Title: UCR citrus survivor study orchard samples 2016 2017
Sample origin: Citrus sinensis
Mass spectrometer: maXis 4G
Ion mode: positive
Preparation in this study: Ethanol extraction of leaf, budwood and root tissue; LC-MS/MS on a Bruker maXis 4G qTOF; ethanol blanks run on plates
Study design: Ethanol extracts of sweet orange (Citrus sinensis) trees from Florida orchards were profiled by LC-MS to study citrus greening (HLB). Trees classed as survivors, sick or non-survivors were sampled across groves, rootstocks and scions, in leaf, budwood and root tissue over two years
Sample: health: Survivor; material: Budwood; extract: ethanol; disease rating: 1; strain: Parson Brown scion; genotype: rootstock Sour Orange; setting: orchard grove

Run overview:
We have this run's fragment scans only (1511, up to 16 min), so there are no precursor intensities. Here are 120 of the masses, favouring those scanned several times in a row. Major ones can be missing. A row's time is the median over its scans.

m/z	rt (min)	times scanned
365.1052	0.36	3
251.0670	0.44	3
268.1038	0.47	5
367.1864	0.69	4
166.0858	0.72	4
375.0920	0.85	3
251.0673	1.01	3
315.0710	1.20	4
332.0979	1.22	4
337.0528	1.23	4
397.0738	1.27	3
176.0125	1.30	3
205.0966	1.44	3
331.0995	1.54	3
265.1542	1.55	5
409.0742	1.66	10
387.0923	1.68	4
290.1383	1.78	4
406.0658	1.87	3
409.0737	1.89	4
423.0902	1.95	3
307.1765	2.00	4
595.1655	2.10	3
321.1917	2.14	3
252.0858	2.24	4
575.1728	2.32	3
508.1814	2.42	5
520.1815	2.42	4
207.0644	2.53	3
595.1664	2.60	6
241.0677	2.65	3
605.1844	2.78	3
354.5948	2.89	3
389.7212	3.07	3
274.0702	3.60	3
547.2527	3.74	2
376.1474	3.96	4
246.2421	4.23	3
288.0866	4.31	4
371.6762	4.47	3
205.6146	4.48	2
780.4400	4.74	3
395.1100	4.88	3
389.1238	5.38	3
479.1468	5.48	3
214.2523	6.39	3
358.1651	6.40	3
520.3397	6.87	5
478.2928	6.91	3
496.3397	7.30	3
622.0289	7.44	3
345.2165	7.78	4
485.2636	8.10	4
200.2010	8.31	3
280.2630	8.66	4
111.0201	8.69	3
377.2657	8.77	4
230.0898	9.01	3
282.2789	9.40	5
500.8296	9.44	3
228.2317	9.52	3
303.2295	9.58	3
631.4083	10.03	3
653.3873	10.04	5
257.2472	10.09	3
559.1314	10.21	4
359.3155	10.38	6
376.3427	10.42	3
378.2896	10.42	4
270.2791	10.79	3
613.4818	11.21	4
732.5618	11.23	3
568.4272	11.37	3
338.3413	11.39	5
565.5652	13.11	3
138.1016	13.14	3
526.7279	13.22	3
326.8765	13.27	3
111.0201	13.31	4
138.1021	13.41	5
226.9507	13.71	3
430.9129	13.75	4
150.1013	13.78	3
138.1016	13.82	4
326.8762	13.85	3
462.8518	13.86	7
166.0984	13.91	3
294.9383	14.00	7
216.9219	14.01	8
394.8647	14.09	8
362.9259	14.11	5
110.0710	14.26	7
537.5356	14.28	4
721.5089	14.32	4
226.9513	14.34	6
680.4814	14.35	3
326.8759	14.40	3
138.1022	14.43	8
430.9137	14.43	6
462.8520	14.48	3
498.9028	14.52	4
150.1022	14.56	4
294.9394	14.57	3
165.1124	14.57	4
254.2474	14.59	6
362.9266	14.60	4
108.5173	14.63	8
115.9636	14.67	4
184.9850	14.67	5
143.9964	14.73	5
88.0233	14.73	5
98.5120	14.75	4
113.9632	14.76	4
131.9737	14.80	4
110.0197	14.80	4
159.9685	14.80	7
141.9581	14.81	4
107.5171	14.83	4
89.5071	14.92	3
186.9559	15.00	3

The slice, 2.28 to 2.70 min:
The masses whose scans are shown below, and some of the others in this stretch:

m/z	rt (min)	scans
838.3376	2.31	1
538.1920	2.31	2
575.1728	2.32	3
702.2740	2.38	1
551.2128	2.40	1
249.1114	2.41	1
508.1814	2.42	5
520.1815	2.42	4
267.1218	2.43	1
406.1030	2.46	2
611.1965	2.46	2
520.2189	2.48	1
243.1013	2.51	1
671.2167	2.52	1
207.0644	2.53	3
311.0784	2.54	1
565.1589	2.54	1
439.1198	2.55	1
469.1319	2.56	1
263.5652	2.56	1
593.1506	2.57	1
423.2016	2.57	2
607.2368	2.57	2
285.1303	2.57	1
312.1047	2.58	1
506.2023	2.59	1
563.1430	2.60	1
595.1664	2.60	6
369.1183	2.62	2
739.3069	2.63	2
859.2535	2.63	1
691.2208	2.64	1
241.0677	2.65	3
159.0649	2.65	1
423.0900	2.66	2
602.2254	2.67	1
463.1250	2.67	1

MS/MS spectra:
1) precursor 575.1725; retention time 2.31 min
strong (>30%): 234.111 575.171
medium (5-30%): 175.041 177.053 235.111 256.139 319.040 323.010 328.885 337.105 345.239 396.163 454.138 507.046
Ion formula probably C26H32NaO13+. This scan alone may not settle the call. (p = 0.68).
Assigned peaks: 235.111 C17H15O+; 319.040 C13H12NaO8+; 575.171 C26H32NaO13+ (precursor)

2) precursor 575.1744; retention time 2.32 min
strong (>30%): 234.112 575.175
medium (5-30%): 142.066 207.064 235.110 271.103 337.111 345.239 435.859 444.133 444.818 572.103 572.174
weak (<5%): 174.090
Ion formula probably C26H32NaO13+. This scan alone may not settle the call.

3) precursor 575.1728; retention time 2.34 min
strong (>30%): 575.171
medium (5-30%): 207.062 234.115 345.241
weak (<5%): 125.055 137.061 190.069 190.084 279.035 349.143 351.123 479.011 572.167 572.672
Ion formula probably C26H32NaO13+. This scan alone may not settle the call.

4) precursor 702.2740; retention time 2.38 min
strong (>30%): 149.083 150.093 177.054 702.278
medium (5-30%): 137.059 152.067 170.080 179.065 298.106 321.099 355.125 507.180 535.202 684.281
Candidate ion formulas, none certain: C35H44NO14+, score 0.13.

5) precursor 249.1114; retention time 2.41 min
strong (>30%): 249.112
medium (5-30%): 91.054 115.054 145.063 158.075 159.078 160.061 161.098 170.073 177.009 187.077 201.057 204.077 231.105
Ion formula C14H17O4+; adduct and structure open.

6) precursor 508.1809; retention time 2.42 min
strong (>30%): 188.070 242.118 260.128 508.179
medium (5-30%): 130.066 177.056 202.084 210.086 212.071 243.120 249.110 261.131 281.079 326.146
Ion C24H30NO11+, likely [M+H]+ of C24H29NO11; structure open. (p = 0.87).
Assigned peaks: 130.066 C9H8N+; 177.056 C10H9O3+; 188.070 C11H10NO2+; 212.071 C13H10NO2+; 242.118 C15H16NO2+; 249.110 C14H17O4+; 260.128 C15H18NO3+; 281.079 C17H13O4+; 326.146 C12H24NO9+; 508.179 C24H30NO11+ (precursor)

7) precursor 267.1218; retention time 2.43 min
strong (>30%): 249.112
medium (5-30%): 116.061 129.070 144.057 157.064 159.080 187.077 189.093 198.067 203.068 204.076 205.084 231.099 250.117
Ion C14H19O5+, likely [M+H]+ of C14H18O5; structure open. This scan alone may not settle the call. (p = 0.71).
Assigned peaks: 129.070 C10H9+; 157.064 C11H9O+; 159.080 C11H11O+; 249.112 C14H17O4+ (H2O lost)

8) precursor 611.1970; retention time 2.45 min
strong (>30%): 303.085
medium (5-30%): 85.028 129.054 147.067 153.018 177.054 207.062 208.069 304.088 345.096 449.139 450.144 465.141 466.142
[M+H]+ of C28H34O15; a weak lead is Hesperidin, COc1ccc(C2CC(=O)c3c(O)cc(OC4OC(COC5OC(C)C(O)C(O)C5O)C(O)C(O)C4O)cc3O2)cc1O or something close to it. (p = 0.65).
Assigned peaks: 85.028 C4H5O2+; 129.054 C6H9O3+; 153.018 C7H5O4+; 177.054 C10H9O3+; 303.085 C16H15O6+; 345.096 C18H17O7+; 465.141 C22H25O11+

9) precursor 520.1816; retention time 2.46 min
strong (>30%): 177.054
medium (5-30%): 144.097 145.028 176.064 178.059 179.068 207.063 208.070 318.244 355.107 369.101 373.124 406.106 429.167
Ion C25H30NO11+, likely [M+H]+ of C25H29NO11; structure open. This scan alone may not settle the call. (p = 0.90).
Chance of each structure for C25H29NO11 [M+H]+: COc1cc(C(O)C(CO)Oc2ccc(C=CC(=O)NC(CCC(=O)O)C(=O)O)cc2OC)ccc1O (in silico) 0.19; none of these 0.81
Assigned peaks: 145.028 C9H5O2+; 177.054 C10H9O3+; 207.063 C11H11O4+

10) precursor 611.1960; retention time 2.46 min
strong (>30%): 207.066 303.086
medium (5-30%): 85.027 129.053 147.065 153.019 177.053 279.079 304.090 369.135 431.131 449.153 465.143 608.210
[M+H]+ of C28H34O15; a weak lead is Hesperidin, COc1ccc(C2CC(=O)c3c(O)cc(OC4OC(COC5OC(C)C(O)C(O)C5O)C(O)C(O)C4O)cc3O2)cc1O or something close to it. (p = 0.63). Likely class: Flavonoids.
Assigned peaks: 85.027 C4H5O2+; 129.053 C6H9O3+; 147.065 C6H11O4+; 153.019 C7H5O4+; 207.066 C11H11O4+; 279.079 C21H11O+; 303.086 C16H15O6+; 369.135 C21H21O6+; 431.131 C22H23O9+

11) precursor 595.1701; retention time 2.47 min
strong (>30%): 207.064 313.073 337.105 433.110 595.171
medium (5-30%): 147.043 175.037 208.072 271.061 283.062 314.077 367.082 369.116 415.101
Ion formula probably C27H31O15+. (p = 0.82).
Assigned peaks: 147.043 C9H7O2+; 175.037 C10H7O3+; 207.064 C11H11O4+; 271.061 C15H11O5+; 283.062 C16H11O5+; 313.073 C17H13O6+; 337.105 C20H17O5+; 367.082 C20H15O7+; 369.116 C17H21O9+; 415.101 C21H19O9+; 433.110 C21H21O10+; 595.171 C27H31O15+ (precursor)

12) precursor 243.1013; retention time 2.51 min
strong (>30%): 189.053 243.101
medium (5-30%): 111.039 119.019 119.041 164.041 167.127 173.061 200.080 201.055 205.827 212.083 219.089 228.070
Ion formula C15H15O3+; adduct and structure open.

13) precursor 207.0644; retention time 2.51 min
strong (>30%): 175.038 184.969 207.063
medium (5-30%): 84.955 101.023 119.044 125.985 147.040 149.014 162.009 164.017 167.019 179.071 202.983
Ion C11H11O4+, likely [M+H]+ of C11H10O4; structure open.

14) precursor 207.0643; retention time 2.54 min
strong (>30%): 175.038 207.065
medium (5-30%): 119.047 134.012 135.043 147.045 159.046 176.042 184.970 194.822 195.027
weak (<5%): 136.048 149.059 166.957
Ion formula C11H11O4+; adduct and structure open.

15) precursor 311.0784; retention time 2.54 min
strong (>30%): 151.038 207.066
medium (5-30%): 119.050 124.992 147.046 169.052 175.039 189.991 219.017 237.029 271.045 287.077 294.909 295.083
Ion formula probably C18H12N2NaO2+. This ion alone may not settle the call.

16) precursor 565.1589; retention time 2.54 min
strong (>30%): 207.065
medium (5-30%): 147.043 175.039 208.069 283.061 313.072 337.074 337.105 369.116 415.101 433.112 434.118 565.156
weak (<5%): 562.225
Ion formula C26H29O14+; adduct and structure open. This scan alone may not settle the call. (p = 0.95).
Assigned peaks: 147.043 C9H7O2+; 175.039 C10H7O3+; 207.065 C11H11O4+; 283.061 C16H11O5+; 313.072 C17H13O6+; 337.074 C12H17O11+; 337.105 C20H17O5+; 369.116 C17H21O9+; 415.101 C21H19O9+; 433.112 C21H21O10+; 565.156 C26H29O14+ (precursor)

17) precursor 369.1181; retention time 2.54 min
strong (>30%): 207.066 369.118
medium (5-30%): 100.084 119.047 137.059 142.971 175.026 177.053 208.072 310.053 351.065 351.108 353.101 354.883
Ion formula probably C17H21O9+. (p = 0.74).
Assigned peaks: 137.059 C8H9O2+; 177.053 C10H9O3+; 207.066 C11H11O4+; 351.108 C17H19O8+ (H2O lost); 369.118 C17H21O9+ (precursor)

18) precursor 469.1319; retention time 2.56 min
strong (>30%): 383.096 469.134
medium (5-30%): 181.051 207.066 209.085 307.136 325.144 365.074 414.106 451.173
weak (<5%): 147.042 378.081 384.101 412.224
Ion formula probably C19H26NaO12+. This scan alone may not settle the call. (p = 0.70).
Chance of each structure for C19H26O12 [M+Na]+: COc1cc(C(=O)OCC2OC(OC(C)(C)C(=O)O)C(O)C(O)C2O)cc(OC)c1O 0.12; none of these 0.88
Assigned peaks: 147.042 C7H8NaO2+; 181.051 C9H9O4+; 207.066 C11H11O4+; 365.074 C13H17O12+; 469.134 C19H26NaO12+ (precursor)

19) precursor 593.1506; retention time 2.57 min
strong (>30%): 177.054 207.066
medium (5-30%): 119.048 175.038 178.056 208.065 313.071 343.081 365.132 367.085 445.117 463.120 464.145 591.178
Ion formula probably C27H29O15+. (p = 0.83).
Assigned peaks: 119.048 C8H7O+; 175.038 C10H7O3+; 177.054 C10H9O3+; 207.066 C11H11O4+; 313.071 C17H13O6+; 343.081 C18H15O7+; 367.085 C13H19O12+; 463.120 C22H23O11+

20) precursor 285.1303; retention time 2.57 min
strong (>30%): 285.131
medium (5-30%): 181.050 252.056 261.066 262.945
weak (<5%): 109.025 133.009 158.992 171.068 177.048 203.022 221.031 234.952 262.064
Ion formula probably C14H21O6+. This ion alone may not settle the call.

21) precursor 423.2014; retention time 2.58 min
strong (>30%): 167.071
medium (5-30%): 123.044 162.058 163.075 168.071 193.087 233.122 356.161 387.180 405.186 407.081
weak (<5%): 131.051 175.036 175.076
Ion C22H31O8+, likely [M+H]+ of C22H30O8; structure open. (p = 0.83).
Chance of each structure for C22H30O8 [M+H]+: 5,5'-Dimethoxysecoisolariciresinol, COc1cc(CC(CO)C(CO)Cc2cc(OC)c(O)c(OC)c2)cc(OC)c1O 0.44; none of these 0.56
Assigned peaks: 123.044 C7H7O2+; 163.075 C10H11O2+; 167.071 C9H11O3+; 175.076 C11H11O2+; 387.180 C22H27O6+ (2 H2O lost)

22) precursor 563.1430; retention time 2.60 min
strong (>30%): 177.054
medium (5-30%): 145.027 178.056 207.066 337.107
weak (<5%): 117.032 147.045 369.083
Ion formula probably C26H27O14+. (p = 0.82).
Chance of each structure for C26H26O14 [M+H]+: COc1cc(C=CC(=O)OC(C(=O)O)C(O)C(OC(=O)C=Cc2ccc(O)c(OC)c2)C(O)C(=O)O)ccc1O 0.26; COc1cc(C=CC(=O)OC(C(=O)O)C(O)C(O)C(OC(=O)C=Cc2ccc(O)c(OC)c2)C(=O)O)ccc1O (in silico) 0.09; none of these 0.65
Assigned peaks: 117.032 C8H5O+; 145.027 C9H5O2+; 147.045 C9H7O2+; 177.054 C10H9O3+; 207.066 C11H11O4+; 337.107 C20H17O5+; 369.083 C16H17O10+

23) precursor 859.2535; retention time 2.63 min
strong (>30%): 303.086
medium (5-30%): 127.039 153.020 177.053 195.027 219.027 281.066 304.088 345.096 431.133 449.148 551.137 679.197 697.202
Ion C37H47O23+, likely [M+H]+ of C37H46O23; structure open. (p = 0.90).
Assigned peaks: 127.039 C6H7O3+; 177.053 C10H9O3+; 195.027 C9H7O5+; 219.027 C11H7O5+; 281.066 C13H13O7+; 303.086 C16H15O6+; 345.096 C18H17O7+; 431.133 C22H23O9+; 449.148 C15H29O15+; 551.137 C25H27O14+

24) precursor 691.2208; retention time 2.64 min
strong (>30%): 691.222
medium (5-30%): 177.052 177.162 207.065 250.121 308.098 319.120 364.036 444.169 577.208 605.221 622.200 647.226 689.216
Ion formula probably C31H40NaO16+. (p = 0.58).
Assigned peaks: 177.052 C8H10NaO3+; 207.065 C11H11O4+; 319.120 C10H23O11+; 647.226 C30H40NaO14+ (CO2 lost); 691.222 C31H40NaO16+ (precursor)

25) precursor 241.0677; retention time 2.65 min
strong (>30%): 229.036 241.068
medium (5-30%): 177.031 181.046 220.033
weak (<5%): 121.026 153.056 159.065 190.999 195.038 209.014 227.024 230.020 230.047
Ion formula C9H14NaO6+; adduct and structure open.

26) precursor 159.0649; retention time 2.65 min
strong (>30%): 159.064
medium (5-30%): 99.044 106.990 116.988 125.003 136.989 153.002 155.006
Ion C7H11O4+, likely [M+H]+ of C7H10O4; structure open.

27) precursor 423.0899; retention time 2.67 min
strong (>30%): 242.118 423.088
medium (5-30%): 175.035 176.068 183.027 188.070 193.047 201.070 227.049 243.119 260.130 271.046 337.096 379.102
Ion formula probably C17H20NaO11+. This scan alone may not settle the call.

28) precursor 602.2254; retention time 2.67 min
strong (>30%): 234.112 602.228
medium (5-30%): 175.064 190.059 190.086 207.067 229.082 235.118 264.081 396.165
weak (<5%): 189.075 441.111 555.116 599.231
Ion formula probably C30H36NO12+. (p = 0.65).
Assigned peaks: 189.075 C8H13O5+; 190.086 C11H12NO2+; 234.112 C13H16NO3+; 396.165 C19H26NO8+; 602.228 C30H36NO12+ (precursor)

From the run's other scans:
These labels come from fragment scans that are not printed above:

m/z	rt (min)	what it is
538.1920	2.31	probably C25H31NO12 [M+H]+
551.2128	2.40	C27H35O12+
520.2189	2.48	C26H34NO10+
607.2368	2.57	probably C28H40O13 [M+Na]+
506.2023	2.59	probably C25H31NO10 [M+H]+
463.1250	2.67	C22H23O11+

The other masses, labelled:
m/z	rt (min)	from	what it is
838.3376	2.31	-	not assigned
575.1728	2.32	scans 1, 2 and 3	tentatively C26H32NaO13+
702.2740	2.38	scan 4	not assigned
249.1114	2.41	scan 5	probably C14H17O4+
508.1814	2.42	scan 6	probably C24H29NO11 [M+H]+
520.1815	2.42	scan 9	probably C25H29NO11 [M+H]+
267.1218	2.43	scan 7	probably C14H18O5 [M+H]+
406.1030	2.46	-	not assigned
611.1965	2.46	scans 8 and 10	tentatively Hesperidin or an isomer, C28H34O15 [M+H]+
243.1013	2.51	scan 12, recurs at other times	probably C15H15O3+ (perhaps background, or a peak's tail)
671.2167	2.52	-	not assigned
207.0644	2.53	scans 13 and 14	probably C11H10O4 [M+H]+
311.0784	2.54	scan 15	tentatively C18H12N2NaO2+
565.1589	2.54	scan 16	probably C26H29O14+
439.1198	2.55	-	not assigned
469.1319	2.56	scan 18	tentatively C19H26NaO12+
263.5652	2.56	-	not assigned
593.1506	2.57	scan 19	tentatively C27H29O15+
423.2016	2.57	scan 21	probably C22H30O8 [M+H]+
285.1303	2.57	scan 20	tentatively C14H21O6+
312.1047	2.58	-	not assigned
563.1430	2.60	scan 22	tentatively C26H27O14+
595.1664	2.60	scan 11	tentatively C27H31O15+
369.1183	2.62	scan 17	tentatively C17H21O9+
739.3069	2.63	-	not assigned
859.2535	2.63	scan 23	probably C37H46O23 [M+H]+
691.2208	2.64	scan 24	tentatively C31H40NaO16+
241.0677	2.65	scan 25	probably C9H14NaO6+
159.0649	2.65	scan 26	probably C7H10O4 [M+H]+
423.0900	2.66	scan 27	tentatively C17H20NaO11+
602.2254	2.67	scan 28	tentatively C30H36NO12+